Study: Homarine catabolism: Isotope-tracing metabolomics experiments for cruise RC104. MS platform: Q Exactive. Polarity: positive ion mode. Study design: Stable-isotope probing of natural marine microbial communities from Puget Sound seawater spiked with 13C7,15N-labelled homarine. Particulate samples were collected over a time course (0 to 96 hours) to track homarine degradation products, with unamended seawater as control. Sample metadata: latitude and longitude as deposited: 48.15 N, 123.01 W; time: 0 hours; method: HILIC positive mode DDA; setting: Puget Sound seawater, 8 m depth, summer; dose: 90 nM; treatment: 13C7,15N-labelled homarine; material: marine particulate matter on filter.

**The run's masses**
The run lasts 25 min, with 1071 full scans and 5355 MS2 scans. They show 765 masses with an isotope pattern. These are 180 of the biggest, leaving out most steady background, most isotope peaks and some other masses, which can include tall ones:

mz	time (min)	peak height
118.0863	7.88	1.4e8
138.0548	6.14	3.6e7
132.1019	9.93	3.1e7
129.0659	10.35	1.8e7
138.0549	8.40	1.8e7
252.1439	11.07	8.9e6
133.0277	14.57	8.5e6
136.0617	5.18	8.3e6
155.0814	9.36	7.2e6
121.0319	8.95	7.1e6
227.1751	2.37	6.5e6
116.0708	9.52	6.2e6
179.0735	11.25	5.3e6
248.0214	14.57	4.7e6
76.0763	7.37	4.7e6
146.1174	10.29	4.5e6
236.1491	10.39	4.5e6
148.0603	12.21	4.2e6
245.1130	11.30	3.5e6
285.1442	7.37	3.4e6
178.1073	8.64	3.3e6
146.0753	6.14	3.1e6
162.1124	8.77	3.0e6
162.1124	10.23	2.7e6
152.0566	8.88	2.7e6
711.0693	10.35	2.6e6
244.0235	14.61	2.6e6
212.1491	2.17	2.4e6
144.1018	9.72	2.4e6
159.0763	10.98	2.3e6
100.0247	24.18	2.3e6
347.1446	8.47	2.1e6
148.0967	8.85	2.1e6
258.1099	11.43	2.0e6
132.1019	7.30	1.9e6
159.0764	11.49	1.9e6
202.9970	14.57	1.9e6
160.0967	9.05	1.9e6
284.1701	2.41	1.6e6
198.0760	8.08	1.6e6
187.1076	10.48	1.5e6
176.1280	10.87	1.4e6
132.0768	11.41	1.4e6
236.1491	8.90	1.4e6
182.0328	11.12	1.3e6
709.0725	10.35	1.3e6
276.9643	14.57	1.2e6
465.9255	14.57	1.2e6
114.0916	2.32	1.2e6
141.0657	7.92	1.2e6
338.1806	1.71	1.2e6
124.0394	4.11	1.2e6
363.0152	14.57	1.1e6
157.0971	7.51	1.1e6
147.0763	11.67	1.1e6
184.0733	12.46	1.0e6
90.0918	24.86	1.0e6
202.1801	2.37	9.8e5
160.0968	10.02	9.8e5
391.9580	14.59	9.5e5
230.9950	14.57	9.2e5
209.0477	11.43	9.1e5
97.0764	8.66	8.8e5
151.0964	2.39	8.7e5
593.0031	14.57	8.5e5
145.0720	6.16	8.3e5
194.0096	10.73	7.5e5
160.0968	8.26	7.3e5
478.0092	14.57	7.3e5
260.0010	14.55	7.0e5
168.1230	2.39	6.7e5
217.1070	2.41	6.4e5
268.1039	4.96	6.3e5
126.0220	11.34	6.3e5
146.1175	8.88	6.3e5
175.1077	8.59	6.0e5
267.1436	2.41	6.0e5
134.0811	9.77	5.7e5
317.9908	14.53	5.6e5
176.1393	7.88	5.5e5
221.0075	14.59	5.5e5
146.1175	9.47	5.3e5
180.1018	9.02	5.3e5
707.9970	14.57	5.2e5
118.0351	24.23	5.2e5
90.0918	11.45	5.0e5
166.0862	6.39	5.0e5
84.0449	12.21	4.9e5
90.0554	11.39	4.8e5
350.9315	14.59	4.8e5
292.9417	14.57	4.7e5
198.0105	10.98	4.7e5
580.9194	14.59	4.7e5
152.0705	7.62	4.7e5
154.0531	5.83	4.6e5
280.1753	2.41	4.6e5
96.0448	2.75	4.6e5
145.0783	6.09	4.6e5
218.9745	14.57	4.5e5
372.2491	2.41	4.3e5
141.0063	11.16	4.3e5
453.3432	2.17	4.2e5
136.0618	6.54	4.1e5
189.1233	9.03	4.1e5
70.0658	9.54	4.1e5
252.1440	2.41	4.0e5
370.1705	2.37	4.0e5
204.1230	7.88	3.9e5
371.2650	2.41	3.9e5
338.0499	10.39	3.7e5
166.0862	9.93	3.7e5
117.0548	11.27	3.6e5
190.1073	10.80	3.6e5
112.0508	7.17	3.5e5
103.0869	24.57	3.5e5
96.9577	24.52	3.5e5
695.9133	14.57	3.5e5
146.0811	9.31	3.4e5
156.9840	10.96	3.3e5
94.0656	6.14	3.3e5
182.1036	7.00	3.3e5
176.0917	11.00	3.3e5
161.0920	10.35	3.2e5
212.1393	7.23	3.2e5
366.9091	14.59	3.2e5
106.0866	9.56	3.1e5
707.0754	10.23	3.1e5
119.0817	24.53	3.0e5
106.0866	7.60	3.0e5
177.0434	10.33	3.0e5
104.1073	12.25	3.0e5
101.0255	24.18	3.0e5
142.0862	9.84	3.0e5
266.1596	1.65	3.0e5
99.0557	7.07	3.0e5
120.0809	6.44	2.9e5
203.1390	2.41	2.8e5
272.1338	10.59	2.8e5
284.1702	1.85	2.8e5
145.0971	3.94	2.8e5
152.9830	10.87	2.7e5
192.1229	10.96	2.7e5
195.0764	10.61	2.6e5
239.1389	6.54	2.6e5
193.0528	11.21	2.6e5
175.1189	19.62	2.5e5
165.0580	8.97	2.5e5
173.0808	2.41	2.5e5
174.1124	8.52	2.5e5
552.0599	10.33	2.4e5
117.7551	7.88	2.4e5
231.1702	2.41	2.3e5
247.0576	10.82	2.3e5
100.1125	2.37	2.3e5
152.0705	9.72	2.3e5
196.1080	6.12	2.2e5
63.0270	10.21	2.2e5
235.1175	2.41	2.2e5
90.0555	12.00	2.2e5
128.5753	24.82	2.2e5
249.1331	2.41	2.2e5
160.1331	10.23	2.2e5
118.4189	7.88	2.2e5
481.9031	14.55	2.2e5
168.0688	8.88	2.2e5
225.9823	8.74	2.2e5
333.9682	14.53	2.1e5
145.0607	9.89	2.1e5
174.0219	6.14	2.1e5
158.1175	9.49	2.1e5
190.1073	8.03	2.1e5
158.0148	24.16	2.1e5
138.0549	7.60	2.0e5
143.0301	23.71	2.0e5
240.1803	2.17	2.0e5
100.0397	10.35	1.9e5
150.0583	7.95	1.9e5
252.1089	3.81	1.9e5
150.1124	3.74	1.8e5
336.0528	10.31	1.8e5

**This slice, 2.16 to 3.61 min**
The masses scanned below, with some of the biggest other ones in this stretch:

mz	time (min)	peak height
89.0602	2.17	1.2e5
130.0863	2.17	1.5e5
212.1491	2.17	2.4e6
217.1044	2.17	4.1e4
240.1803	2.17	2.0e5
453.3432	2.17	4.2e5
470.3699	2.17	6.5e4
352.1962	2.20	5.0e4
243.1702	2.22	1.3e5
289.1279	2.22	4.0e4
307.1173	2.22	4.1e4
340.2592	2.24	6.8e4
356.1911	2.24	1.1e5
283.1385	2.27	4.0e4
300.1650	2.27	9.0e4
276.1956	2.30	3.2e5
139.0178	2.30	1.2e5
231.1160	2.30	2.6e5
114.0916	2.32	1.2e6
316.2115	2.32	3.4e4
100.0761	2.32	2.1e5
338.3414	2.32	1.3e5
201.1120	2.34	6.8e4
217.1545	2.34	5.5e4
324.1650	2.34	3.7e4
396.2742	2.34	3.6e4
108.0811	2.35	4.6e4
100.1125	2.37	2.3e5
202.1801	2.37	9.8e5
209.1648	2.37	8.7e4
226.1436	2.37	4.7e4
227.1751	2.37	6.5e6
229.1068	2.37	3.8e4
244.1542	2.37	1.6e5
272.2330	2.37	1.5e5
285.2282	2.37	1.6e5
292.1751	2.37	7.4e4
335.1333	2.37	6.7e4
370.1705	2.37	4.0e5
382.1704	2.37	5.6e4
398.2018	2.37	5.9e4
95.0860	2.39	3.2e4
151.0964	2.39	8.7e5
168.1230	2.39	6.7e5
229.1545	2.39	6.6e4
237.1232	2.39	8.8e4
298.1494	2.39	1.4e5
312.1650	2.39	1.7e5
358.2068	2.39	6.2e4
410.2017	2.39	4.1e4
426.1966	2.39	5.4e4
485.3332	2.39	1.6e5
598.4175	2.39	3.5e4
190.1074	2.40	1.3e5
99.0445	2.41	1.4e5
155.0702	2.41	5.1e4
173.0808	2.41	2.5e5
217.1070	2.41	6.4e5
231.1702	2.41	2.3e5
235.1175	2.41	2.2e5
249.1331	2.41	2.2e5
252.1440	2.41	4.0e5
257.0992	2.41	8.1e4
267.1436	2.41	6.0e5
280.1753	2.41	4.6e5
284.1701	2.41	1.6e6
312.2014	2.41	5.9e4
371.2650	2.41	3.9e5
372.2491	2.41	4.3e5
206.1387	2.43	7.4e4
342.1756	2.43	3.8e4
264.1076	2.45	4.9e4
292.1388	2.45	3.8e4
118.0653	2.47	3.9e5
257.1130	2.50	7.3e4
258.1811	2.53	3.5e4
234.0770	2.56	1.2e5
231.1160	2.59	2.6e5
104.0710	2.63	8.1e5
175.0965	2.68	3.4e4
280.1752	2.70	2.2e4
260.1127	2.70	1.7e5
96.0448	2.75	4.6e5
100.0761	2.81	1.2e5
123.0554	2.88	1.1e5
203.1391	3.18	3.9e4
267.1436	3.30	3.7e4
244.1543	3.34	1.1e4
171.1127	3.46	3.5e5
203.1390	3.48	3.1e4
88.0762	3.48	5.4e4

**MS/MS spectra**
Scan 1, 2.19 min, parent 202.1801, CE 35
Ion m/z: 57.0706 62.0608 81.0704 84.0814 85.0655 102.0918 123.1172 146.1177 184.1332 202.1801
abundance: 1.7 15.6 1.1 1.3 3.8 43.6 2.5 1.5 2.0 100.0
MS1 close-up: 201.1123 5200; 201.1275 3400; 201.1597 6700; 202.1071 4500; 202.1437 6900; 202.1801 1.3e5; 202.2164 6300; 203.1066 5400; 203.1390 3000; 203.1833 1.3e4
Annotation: Fragment formulas: 102.0918 C5H12NO+, 62.0608 C2H8NO+. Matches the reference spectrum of 4-Hydroxy-1-(2-hydroxyethyl)-2,2,6,6-tetramethylpiperidine. Formula C11H23NO2, ion [M+H]+, structure CC1(C)CC(O)CC(C)(C)N1CCO.

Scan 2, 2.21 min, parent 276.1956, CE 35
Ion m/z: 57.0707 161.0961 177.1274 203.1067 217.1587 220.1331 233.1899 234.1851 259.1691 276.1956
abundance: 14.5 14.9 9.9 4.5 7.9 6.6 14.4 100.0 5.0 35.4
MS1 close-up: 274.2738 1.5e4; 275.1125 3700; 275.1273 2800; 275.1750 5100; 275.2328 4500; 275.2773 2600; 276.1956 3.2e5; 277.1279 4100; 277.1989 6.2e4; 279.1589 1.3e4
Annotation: Fragments: 234.1851 C15H24NO+, 233.1899 C16H25O+, 161.0961 C11H13O+, 57.0707 C4H9+. Composition C17H26NO2+; not identified further.
Chance of each structure for C17H25NO2 [M+H]+: 0.10 CC(C)(C)c1cc(C2CC(=O)N2)cc(C(C)(C)C)c1O (in silico); 0.03 3-(3,5-ditert-butyl-2-hydroxyphenyl)prop-2-enamide, CC(C)(C)c1cc(C=CC(N)=O)c(O)c(C(C)(C)C)c1; 0.87 none of these

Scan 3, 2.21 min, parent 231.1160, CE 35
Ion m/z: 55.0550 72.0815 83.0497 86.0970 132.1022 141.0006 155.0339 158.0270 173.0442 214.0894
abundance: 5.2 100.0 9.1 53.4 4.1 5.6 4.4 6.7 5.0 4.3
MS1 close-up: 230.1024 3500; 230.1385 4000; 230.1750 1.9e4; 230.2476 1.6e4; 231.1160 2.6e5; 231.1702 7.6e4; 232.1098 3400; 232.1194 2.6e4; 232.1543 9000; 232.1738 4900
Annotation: Fragment formulas: 86.0970 C5H12N+, 83.0497 C5H7O+, 72.0815 C4H10N+. Composition C10H19N2O2S+; not identified further.

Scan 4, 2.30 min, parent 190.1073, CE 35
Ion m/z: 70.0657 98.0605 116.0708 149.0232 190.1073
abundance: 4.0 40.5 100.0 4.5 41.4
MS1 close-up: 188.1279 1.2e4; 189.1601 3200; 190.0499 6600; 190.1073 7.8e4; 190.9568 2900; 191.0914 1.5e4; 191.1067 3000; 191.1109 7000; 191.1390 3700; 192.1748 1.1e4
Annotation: Peaks explained: 116.0708 C5H10NO2+, 98.0605 C5H8NO+. Composition C8H16NO4+; not identified further. Class: Carboxylic acids and derivatives.

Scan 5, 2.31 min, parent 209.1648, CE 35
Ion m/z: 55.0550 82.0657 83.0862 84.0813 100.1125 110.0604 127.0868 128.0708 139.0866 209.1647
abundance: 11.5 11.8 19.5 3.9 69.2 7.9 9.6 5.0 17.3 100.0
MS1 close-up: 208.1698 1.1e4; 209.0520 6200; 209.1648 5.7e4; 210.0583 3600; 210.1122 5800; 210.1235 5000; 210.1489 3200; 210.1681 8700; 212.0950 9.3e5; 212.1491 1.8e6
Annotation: Assigned product ions: 139.0866 C7H11N2O+, 100.1125 C6H14N+, 83.0862 C6H11+. Composition C12H21N2O+; not identified further.

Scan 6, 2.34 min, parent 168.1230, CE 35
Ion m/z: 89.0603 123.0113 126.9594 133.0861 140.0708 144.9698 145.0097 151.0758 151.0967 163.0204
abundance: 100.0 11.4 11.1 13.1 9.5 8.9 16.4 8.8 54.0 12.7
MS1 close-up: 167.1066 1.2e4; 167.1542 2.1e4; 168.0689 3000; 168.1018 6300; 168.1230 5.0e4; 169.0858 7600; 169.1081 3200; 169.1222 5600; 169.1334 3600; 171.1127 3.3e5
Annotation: Mass differences fit NH3 to 151.0967, H2O + NH3 to 133.0861. Fragments: 151.0967 C6H15O4+, 133.0861 C6H13O3+, 89.0603 C4H9O2+. [M+NH4]+ of C6H14O4, probably Triethylene glycol, OCCOCCOCCO. Class: Organooxygen compounds.
Chance of each structure for C6H14O4 [M+NH4]+: 0.73 Triethylene glycol, OCCOCCOCCO; 0.27 none of these

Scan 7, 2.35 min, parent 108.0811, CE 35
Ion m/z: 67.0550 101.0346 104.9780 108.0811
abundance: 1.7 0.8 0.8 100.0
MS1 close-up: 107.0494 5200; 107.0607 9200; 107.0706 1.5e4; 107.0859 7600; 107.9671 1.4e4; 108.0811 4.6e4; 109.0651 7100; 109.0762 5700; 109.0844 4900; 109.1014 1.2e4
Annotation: Best ion formula, uncertain: C7H10N+.

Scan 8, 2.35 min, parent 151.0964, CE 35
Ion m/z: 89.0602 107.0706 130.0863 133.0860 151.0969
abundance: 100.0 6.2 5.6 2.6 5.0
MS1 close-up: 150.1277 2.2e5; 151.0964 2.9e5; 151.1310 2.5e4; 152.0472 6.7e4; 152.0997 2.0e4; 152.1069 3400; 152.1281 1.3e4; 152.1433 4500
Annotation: Comes out with scan 6, and the two masses fit one molecule, C6H14O4, as [M+NH4]+ there and [M+H]+ here. The ion is then C6H15O4+.

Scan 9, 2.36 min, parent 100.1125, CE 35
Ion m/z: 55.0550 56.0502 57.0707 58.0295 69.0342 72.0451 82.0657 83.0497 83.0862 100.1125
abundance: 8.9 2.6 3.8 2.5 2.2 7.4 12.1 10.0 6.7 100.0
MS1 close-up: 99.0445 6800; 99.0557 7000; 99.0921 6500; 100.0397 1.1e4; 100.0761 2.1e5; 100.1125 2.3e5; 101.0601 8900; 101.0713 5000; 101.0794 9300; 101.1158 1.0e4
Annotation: Mass differences fit NH3 to 83.0862, C2H7N to 55.0550. Likely formula C6H13N ([M+H]+, ion C6H14N+). The spectrum may be mixed.

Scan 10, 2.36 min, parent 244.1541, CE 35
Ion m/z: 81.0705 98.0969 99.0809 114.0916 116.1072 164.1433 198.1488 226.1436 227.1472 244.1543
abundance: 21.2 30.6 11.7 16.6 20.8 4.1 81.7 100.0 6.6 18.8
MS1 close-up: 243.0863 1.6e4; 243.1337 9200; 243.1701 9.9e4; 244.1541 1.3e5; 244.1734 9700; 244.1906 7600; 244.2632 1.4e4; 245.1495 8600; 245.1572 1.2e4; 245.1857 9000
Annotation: Peaks explained: 226.1436 C12H20NO3+, 198.1488 C11H20NO2+, 98.0969 C6H12N+, 81.0705 C6H9+. Composition C12H22NO4+; not identified further.

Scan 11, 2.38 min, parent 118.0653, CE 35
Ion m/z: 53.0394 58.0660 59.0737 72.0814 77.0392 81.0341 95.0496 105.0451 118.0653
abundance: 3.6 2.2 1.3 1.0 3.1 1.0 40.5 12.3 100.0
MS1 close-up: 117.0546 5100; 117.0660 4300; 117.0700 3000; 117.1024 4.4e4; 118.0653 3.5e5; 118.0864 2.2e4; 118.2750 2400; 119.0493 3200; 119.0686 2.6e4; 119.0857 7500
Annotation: Fragments: 77.0392 C6H5+, 53.0394 C4H5+. Best ion formula, uncertain: C8H8N+.

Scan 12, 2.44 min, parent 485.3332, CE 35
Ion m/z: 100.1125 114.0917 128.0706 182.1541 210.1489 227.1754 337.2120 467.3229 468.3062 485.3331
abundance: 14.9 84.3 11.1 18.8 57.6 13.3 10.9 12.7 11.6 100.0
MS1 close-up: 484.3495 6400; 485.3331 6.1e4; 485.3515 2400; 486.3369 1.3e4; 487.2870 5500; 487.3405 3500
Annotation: Peaks explained: 210.1489 C12H20NO2+, 182.1541 C11H20NO+, 114.0917 C6H12NO+, 100.1125 C6H14N+. Likely formula C24H44N4O6 ([M+H]+, ion C24H45N4O6+). Class: Fatty Acyls.

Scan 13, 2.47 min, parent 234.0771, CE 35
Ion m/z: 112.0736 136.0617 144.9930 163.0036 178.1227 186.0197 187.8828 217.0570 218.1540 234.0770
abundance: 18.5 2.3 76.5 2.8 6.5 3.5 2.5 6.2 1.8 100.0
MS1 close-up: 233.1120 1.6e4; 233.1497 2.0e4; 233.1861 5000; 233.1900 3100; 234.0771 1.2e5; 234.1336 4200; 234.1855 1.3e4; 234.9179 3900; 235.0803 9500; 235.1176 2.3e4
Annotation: Fragment formulas: 144.9930 C3H6NaO3S+, 112.0736 C4H11NNaO+. Tentatively C[N+](C)(CCO)CCCS(=O)(=O)[O-] (C7H17NO4S, [M+Na]+). Class: Organic sulfonic acids and derivatives.
Chance of each structure for C7H17NO4S [M+Na]+: 0.54 C[N+](C)(CCO)CCCS(=O)(=O)[O-]; 0.46 none of these

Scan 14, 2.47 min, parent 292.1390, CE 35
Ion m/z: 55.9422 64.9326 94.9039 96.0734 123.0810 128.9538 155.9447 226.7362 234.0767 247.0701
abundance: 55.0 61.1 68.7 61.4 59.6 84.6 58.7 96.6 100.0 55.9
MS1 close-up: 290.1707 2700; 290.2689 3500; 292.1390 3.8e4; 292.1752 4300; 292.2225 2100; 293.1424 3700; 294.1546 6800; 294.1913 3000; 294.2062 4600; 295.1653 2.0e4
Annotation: Best ion formula, uncertain: C12H22NO7+. This scan alone may not settle the call. Much of the strong signal is not assigned to this ion.

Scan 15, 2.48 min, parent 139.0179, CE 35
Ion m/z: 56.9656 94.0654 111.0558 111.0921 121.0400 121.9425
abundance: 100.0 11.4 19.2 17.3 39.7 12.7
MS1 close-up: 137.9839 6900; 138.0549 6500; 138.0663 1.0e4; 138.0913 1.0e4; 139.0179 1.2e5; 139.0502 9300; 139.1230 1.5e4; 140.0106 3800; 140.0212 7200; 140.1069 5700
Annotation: Probably not a sample metabolite as such: calcium adduct ion, CaC4H7N2O+. This scan alone may not settle the call.

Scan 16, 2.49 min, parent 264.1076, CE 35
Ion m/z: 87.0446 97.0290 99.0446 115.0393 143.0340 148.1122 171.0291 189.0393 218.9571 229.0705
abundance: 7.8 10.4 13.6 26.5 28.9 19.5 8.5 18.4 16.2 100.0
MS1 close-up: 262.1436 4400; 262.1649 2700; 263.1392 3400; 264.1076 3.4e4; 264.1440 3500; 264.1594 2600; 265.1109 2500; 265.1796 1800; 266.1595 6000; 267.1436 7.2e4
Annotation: Fragment formulas: 229.0705 C10H13O6+, 143.0340 C6H7O4+, 115.0393 C5H7O3+. Likely formula C10H14O7 ([M+NH4]+, ion C10H18NO7+).

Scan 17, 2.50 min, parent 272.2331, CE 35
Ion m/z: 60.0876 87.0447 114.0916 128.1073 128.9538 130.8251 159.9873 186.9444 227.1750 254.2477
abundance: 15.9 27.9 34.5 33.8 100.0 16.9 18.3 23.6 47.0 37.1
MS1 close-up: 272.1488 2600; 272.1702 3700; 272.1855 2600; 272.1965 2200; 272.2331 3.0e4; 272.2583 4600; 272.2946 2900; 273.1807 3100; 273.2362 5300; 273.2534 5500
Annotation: Mass differences fit C2H7N to 227.1750. By mass alone: 128.1073 C7H14NO+, 114.0916 C6H12NO+, 87.0447 C4H7O2+. Formula: undetermined. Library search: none.

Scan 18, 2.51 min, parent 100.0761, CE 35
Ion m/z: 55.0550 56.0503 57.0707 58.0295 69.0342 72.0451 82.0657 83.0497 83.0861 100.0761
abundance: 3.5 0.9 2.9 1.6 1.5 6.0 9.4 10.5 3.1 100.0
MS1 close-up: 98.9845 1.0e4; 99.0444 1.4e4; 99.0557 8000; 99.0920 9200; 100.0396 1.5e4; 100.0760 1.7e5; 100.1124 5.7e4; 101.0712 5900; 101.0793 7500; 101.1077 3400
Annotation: Mass differences fit NH3 to 83.0497, H2O to 82.0657, C2H4 to 72.0451, CH3NO to 55.0550. Assigned product ions: 83.0497 C5H7O+, 82.0657 C5H8N+. Likely formula C5H9NO ([M+H]+, ion C5H10NO+).
Chance of each structure for C5H9NO [M+H]+: 0.16 Butyl isocyanate, CCCCN=C=O; 0.07 4-ethylazetidin-2-one, CCC1CC(=O)N1; 0.77 none of these

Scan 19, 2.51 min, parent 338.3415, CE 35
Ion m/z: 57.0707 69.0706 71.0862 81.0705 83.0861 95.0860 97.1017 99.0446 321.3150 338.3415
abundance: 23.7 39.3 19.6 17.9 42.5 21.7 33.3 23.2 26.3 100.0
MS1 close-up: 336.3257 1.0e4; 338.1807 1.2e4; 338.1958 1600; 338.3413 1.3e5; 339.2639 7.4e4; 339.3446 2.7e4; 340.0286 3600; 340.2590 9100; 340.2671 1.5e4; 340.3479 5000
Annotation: Mass differences fit NH3 to 321.3150. Peaks explained: 97.1017 C7H13+, 83.0861 C6H11+, 69.0706 C5H9+. Likely formula C22H43NO ([M+H]+, ion C22H44NO+). Class: Fatty Acyls.

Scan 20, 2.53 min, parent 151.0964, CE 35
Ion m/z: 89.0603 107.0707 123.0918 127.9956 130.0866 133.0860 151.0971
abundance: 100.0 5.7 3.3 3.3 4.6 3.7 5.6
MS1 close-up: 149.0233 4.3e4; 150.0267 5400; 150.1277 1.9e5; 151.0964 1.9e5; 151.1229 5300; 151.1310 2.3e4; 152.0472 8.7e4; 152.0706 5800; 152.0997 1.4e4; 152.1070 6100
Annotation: Elutes with scan 6, and the two masses fit one molecule, C6H14O4, as [M+NH4]+ there and [M+H]+ here. Fragments: 107.0707 C4H11O3+, 89.0603 C4H9O2+. [M+H]+ of C6H14O4, probably Triethylene glycol, OCCOCCOCCO. Class: Organooxygen compounds.
Chance of each structure for C6H14O4 [M+H]+: 0.80 Triethylene glycol, OCCOCCOCCO; 0.20 none of these

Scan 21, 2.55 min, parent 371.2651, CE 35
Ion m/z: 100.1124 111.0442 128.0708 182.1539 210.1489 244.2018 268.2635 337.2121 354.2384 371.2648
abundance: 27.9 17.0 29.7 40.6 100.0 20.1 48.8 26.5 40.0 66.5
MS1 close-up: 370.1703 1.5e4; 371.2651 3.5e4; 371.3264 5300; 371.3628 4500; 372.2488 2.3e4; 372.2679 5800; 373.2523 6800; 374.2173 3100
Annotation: Assigned product ions: 268.2635 C17H34NO+, 244.2018 C12H26N3O2+, 210.1489 C12H20NO2+, 182.1539 C11H20NO+, 128.0708 C6H10NO2+, 100.1124 C6H14N+. [M+H]+ of C18H34N4O4, probably N'-[6-[(6-amino-6-oxohexanoyl)amino]hexyl]hexanediamide, NC(=O)CCCCC(=O)NCCCCCCNC(=O)CCCCC(N)=O.
Chance of each structure for C18H34N4O4 [M+H]+: 0.74 N'-[6-[(6-amino-6-oxohexanoyl)amino]hexyl]hexanediamide, NC(=O)CCCCC(=O)NCCCCCCNC(=O)CCCCC(N)=O; 0.26 none of these

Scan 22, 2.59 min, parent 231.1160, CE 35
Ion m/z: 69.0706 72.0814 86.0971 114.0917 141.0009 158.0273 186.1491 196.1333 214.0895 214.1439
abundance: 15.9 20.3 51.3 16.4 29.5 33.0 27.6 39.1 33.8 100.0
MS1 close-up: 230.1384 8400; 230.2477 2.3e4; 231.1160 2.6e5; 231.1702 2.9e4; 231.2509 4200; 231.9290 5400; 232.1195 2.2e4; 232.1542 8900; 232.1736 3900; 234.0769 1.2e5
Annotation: Mass differences fit NH3 to 214.0895. Fragments: 214.0895 C10H16NO2S+, 158.0273 C6H8NO2S+, 86.0971 C5H12N+, 72.0814 C4H10N+. Best ion formula, uncertain: C10H19N2O2S+.

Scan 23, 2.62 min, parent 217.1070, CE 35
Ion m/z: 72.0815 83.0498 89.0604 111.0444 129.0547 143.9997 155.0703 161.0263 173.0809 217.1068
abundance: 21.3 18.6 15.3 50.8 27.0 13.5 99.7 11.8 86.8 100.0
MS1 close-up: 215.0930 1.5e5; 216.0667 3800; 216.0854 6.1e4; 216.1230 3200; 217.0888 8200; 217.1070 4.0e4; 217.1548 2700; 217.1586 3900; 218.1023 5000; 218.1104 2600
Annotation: Fragment formulas: 173.0809 C8H13O4+, 155.0703 C8H11O3+, 129.0547 C6H9O3+, 111.0444 C6H7O2+, 89.0604 C4H9O2+, 83.0498 C5H7O+. Tentatively Lactone G (AA-DEG), O=C1CCCCC(=O)OCCOCCO1 (C10H16O5, [M+H]+).
Chance of each structure for C10H16O5 [M+H]+: 0.60 Lactone G (AA-DEG), O=C1CCCCC(=O)OCCOCCO1; 0.40 none of these

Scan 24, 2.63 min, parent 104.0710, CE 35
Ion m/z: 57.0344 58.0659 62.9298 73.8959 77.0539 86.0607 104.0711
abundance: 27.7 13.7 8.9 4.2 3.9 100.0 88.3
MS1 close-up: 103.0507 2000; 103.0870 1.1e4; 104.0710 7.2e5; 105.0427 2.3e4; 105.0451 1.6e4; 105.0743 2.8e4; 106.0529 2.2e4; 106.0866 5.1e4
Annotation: Mass differences fit H2O to 86.0607, CH2O2 to 58.0659. [M+H]+ of C4H9NO2, probably 3-aminoisobutanoic acid, CC(CN)C(=O)O.
Chance of each structure for C4H9NO2 [M+H]+: 0.80 3-aminoisobutanoic acid, CC(CN)C(=O)O; 0.20 none of these

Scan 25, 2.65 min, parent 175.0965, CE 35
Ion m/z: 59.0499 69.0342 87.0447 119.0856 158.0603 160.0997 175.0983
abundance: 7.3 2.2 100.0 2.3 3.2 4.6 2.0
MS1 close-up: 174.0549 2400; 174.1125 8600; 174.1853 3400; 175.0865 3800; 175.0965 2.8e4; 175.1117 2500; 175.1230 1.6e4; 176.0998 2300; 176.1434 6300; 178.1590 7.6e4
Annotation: Fragment formulas: 87.0447 C4H7O2+, 59.0499 C3H7O+. Likely formula C8H14O4 ([M+H]+, ion C8H15O4+).

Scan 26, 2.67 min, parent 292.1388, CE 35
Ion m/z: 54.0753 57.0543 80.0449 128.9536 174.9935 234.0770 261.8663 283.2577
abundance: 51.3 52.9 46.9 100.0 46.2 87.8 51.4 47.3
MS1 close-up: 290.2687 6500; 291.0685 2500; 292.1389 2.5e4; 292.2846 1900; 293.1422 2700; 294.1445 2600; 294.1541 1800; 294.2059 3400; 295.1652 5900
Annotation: Best ion formula, uncertain: C12H22NO7+. This scan alone may not settle the call. Much of the strong signal is not assigned to this ion.

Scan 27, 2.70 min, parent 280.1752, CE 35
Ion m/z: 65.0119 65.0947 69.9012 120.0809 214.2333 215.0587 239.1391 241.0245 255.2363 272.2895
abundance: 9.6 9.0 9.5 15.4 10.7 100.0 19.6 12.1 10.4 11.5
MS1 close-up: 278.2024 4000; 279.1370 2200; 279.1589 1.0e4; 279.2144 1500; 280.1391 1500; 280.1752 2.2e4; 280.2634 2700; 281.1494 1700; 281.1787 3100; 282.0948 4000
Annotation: Best ion formula, uncertain: C12H26NO6+. This scan alone may not settle the call. Much of the strong signal is not assigned to this ion.

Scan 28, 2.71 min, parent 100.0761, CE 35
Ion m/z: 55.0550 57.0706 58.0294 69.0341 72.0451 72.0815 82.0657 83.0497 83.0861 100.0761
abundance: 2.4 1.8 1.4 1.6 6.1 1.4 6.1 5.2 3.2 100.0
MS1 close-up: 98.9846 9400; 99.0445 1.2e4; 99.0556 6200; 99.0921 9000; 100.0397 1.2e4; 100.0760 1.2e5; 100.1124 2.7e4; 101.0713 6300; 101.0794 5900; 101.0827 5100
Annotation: Mass differences fit NH3 to 83.0497, H2O to 82.0657, C2H4 to 72.0451, CH3NO to 55.0550. Fragments: 83.0497 C5H7O+, 82.0657 C5H8N+, 72.0451 C3H6NO+, 55.0550 C4H7+. Likely formula C5H9NO ([M+H]+, ion C5H10NO+).
Chance of each structure for C5H9NO [M+H]+: 0.17 Butyl isocyanate, CCCCN=C=O; 0.07 4-ethylazetidin-2-one, CCC1CC(=O)N1; 0.76 none of these

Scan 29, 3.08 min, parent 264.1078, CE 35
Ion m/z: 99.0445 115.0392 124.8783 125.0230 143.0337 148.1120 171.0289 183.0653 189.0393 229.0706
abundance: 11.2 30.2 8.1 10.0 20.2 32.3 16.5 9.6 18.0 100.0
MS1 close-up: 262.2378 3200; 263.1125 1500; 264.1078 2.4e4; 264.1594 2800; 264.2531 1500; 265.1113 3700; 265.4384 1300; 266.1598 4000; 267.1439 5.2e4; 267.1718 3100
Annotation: Peaks explained: 229.0706 C10H13O6+, 189.0393 C7H9O6+, 171.0289 C7H7O5+, 143.0337 C6H7O4+, 115.0392 C5H7O3+, 99.0445 C5H7O2+. Likely formula C10H14O7 ([M+NH4]+, ion C10H18NO7+).

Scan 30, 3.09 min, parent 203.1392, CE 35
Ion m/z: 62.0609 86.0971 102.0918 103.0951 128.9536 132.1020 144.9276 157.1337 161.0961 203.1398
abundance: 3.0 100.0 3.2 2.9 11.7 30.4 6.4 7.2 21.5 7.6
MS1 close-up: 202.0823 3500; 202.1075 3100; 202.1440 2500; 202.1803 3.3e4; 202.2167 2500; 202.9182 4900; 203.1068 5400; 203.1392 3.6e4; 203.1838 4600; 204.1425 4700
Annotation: Assigned product ions: 157.1337 C8H17N2O+, 132.1020 C6H14NO2+, 86.0971 C5H12N+. Likely formula C9H18N2O3 ([M+H]+, ion C9H19N2O3+). Class: Carboxylic acids and derivatives.
Chance of each structure for C9H18N2O3 [M+H]+: 0.11 Ala-Ile, CCC(C)C(NC(=O)C(C)N)C(=O)O; 0.06 Ala-Leu, CC(C)CC(NC(=O)C(C)N)C(=O)O; 0.83 none of these

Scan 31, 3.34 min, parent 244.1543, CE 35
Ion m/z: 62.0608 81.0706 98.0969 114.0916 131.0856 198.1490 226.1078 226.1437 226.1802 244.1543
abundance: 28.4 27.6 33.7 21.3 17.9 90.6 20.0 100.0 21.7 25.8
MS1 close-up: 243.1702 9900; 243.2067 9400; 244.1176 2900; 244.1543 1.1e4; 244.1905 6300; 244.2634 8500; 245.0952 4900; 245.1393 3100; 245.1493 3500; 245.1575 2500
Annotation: Peaks explained: 226.1437 C12H20NO3+, 198.1490 C11H20NO2+. Composition C12H22NO4+; not identified further.

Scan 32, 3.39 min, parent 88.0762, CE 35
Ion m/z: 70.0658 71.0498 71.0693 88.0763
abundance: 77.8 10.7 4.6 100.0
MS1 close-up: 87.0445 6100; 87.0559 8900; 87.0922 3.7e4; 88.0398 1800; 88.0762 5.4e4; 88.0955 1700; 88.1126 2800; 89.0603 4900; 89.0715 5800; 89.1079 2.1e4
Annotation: Composition C4H10NO+; not identified further.
Chance of each structure for C4H9NO [M+H]+: 0.07 3-methylazetidin-2-ol, CC1CNC1O; 0.07 3-aminobut-3-en-2-ol, C=C(N)C(C)O; 0.06 2-(1-Aziridinyl)ethanol, OCCN1CC1; 0.04 2-aminobut-3-en-2-ol, C=CC(C)(N)O; 0.76 none of these

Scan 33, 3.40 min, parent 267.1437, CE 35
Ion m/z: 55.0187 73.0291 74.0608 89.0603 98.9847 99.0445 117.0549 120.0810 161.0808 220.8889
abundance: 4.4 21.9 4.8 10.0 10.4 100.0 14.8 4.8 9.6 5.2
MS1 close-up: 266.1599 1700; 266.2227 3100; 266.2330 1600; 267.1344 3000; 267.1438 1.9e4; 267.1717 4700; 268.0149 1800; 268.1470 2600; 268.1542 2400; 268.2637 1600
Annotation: Assigned ions: 117.0549 C5H9O3+, 99.0445 C5H7O2+, 89.0603 C4H9O2+, 73.0291 C3H5O2+. Likely formula C11H22O7 ([M+H]+, ion C11H23O7+).
Chance of each structure for C11H22O7 [M+H]+: 0.04 O=C(O)CCOCCOCCOCCOCCO (in silico); 0.03 O=C(CCO)OCCOCCOCCOCCO (in silico); 0.03 O=C(CCOCCO)OCCOCCOCCO (in silico); 0.90 none of these

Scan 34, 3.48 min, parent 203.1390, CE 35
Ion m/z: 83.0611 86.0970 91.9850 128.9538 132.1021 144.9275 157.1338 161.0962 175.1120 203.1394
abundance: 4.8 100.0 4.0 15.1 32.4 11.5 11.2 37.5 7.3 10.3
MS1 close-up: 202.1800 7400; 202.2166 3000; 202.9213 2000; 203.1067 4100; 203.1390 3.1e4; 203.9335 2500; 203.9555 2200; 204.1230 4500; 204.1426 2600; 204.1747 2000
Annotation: Assigned product ions: 157.1338 C8H17N2O+, 132.1021 C6H14NO2+, 86.0970 C5H12N+, 83.0611 C4H7N2+. Likely formula C9H18N2O3 ([M+H]+, ion C9H19N2O3+). Class: Carboxylic acids and derivatives.
Chance of each structure for C9H18N2O3 [M+H]+: 0.11 Ala-Ile, CCC(C)C(NC(=O)C(C)N)C(=O)O; 0.06 Ala-Leu, CC(C)CC(NC(=O)C(C)N)C(=O)O; 0.83 none of these

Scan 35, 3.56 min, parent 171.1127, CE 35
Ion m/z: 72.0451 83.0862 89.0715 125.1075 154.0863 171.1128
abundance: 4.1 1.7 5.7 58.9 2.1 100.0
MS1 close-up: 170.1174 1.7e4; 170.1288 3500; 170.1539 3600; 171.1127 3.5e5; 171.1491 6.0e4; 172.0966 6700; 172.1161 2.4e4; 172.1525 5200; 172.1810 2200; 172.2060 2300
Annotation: Fragment formulas: 125.1075 C7H13N2+, 89.0715 C3H9N2O+, 72.0451 C3H6NO+. Likely formula C8H14N2O2 ([M+H]+, ion C8H15N2O2+). Class: Carboxylic acids and derivatives.

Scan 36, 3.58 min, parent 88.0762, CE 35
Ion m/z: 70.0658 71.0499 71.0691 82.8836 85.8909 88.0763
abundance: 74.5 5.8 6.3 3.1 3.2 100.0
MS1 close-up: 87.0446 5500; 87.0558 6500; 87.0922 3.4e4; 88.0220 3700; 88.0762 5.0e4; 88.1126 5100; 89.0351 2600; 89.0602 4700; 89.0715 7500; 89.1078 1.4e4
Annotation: Fragments: 71.0499 C4H7O+, 70.0658 C4H8N+. Composition C4H10NO+; not identified further.
Chance of each structure for C4H9NO [M+H]+: 0.07 3-methylazetidin-2-ol, CC1CNC1O; 0.07 3-aminobut-3-en-2-ol, C=C(N)C(C)O; 0.06 2-(1-Aziridinyl)ethanol, OCCN1CC1; 0.04 2-aminobut-3-en-2-ol, C=CC(C)(N)O; 0.76 none of these

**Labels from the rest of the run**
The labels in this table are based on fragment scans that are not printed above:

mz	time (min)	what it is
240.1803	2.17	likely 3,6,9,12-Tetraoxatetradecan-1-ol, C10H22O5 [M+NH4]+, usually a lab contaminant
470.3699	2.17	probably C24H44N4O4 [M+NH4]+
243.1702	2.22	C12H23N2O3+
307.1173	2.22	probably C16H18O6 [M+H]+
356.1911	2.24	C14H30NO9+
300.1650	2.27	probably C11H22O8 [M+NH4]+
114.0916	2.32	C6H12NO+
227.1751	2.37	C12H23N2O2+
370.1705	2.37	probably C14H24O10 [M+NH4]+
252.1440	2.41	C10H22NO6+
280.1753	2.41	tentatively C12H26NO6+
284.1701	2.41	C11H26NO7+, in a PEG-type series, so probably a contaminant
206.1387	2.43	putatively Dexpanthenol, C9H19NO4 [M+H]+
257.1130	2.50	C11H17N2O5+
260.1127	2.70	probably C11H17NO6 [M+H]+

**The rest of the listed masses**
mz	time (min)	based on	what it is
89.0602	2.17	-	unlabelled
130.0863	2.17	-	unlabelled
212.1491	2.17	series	probably an ethoxylated polymer, in a series 44.026 Da apart in neutral mass
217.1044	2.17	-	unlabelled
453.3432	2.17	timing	probably [M+H]+ of the molecule that gives 470.3699 (C24H44N4O4)
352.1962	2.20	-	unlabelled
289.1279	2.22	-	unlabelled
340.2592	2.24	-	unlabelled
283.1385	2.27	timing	probably [M+H]+ of the molecule that gives 300.1650 (C11H22O8)
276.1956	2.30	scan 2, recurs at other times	C17H26NO2+ (perhaps background, or a peak's tail)
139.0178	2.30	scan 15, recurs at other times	probably a calcium adduct ion (perhaps background, or a peak's tail)
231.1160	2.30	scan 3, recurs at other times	C10H19N2O2S+ (perhaps background, or a peak's tail)
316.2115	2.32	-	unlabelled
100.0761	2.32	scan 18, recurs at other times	probably C5H9NO [M+H]+ (perhaps background, or a peak's tail)
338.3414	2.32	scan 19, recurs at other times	probably C22H43NO [M+H]+ (perhaps background, or a peak's tail)
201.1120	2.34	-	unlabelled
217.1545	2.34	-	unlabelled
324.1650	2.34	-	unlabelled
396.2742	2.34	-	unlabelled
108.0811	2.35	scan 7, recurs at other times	tentatively C7H10N+ (perhaps background, or a peak's tail)
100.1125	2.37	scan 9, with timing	C6H14N+, probably an in-source fragment of the molecule that gives 485.3332 (C24H44N4O6)
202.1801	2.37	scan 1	putatively 4-Hydroxy-1-(2-hydroxyethyl)-2,2,6,6-tetramethylpiperidine, C11H23NO2 [M+H]+, usually a lab contaminant
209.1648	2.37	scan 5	C12H21N2O+
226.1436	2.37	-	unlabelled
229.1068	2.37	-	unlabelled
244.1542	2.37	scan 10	C12H22NO4+
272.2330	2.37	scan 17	unlabelled
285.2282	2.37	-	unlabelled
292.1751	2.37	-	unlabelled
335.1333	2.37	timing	probably [M+H-H2O]+ of the molecule that gives 370.1705 (C14H24O10)
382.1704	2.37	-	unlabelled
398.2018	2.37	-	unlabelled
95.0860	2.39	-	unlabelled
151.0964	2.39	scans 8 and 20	likely Triethylene glycol, C6H14O4 [M+H]+, usually a lab contaminant
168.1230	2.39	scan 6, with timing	probably [M+NH4]+ of the molecule that gives 151.0964 (likely Triethylene glycol), usually a lab contaminant
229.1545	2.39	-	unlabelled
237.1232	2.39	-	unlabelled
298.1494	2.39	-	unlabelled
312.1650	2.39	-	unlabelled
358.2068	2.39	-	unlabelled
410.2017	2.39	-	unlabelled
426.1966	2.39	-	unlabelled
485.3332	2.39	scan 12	probably C24H44N4O6 [M+H]+
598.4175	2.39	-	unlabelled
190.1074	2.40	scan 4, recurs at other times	C8H16NO4+ (perhaps background, or a peak's tail)
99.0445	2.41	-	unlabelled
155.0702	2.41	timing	probably an in-source fragment of the molecule that gives 217.1070 (tentatively Lactone G (AA-DEG)), usually a lab contaminant
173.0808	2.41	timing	probably an in-source fragment of the molecule that gives 217.1070 (tentatively Lactone G (AA-DEG)), usually a lab contaminant
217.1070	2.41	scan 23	tentatively Lactone G (AA-DEG), C10H16O5 [M+H]+, usually a lab contaminant
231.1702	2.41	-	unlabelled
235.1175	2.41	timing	probably [M+H]+ of the molecule that gives 252.1440 (C10H18O6)
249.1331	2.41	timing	probably [M+H-H2O]+ of the molecule that gives 284.1701 (C11H22O7), in a PEG-type series, so probably a contaminant
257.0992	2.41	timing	probably [M+Na]+ of the molecule that gives 252.1440 (C10H18O6)
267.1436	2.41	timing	probably [M+H]+ of the molecule that gives 284.1701 (C11H22O7), in a PEG-type series, so probably a contaminant
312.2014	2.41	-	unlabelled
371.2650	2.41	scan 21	likely N'-[6-[(6-amino-6-oxohexanoyl)amino]hexyl]hexanediamide, C18H34N4O4 [M+H]+, usually a lab contaminant
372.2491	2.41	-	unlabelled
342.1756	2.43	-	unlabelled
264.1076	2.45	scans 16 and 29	probably C10H14O7 [M+NH4]+
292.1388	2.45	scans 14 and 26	tentatively C12H22NO7+ (the spectrum may be mixed)
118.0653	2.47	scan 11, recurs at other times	tentatively C8H8N+ (perhaps background, or a peak's tail)
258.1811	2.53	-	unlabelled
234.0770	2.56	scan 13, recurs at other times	tentatively C[N+](C)(CCO)CCCS(=O)(=O)[O-], C7H17NO4S [M+Na]+, usually a lab contaminant (perhaps background, or a peak's tail)
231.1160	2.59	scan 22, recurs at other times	tentatively C10H19N2O2S+ (perhaps background, or a peak's tail)
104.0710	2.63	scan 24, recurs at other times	likely 3-aminoisobutanoic acid, C4H9NO2 [M+H]+ (perhaps background, or a peak's tail)
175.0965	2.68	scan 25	probably C8H14O4 [M+H]+
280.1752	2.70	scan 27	tentatively C12H26NO6+ (the spectrum may be mixed)
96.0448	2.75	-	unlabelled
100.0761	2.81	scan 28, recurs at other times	probably C5H9NO [M+H]+ (perhaps background, or a peak's tail)
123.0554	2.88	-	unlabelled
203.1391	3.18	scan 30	probably C9H18N2O3 [M+H]+
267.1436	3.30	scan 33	probably C11H22O7 [M+H]+
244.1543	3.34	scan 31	C12H22NO4+
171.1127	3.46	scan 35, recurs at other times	probably C8H14N2O2 [M+H]+ (perhaps background, or a peak's tail)
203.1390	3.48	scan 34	probably C9H18N2O3 [M+H]+
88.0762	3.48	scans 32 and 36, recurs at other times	C4H10NO+ (perhaps background, or a peak's tail)

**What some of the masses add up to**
- At 2.17 min, 2 masses probably come from one molecule, C24H44N4O4: 470.3699 [M+NH4]+ and 453.3432 [M+H]+.
- At 2.27 min, 2 masses probably come from one molecule, C11H22O8: 300.1650 [M+NH4]+ and 283.1385 [M+H]+.
- At 2.37 min, 2 masses probably come from one molecule, C14H24O10: 370.1705 [M+NH4]+ and 335.1333 [M+H-H2O]+.
- At 2.39 min, 2 masses probably come from one molecule, likely Triethylene glycol (C6H14O4), usually a lab contaminant: 151.0964 [M+H]+ and 168.1230 [M+NH4]+.
- At 2.39 min, 2 masses probably come from one molecule, C24H44N4O6: 485.3332 [M+H]+ and 100.1125 fragment.
- At 2.41 min, 3 masses probably come from one molecule, tentatively Lactone G (AA-DEG) (C10H16O5), usually a lab contaminant: 217.1070 [M+H]+, 155.0702 fragment and 173.0808 fragment.
- At 2.41 min, 3 masses probably come from one molecule, C11H22O7, in a PEG-type series, so probably a contaminant: 284.1701 [M+NH4]+, 267.1436 [M+H]+ and 249.1331 [M+H-H2O]+.
- At 2.41 min, 3 masses probably come from one molecule, C10H18O6: 252.1440 [M+NH4]+, 235.1175 [M+H]+ and 257.0992 [M+Na]+.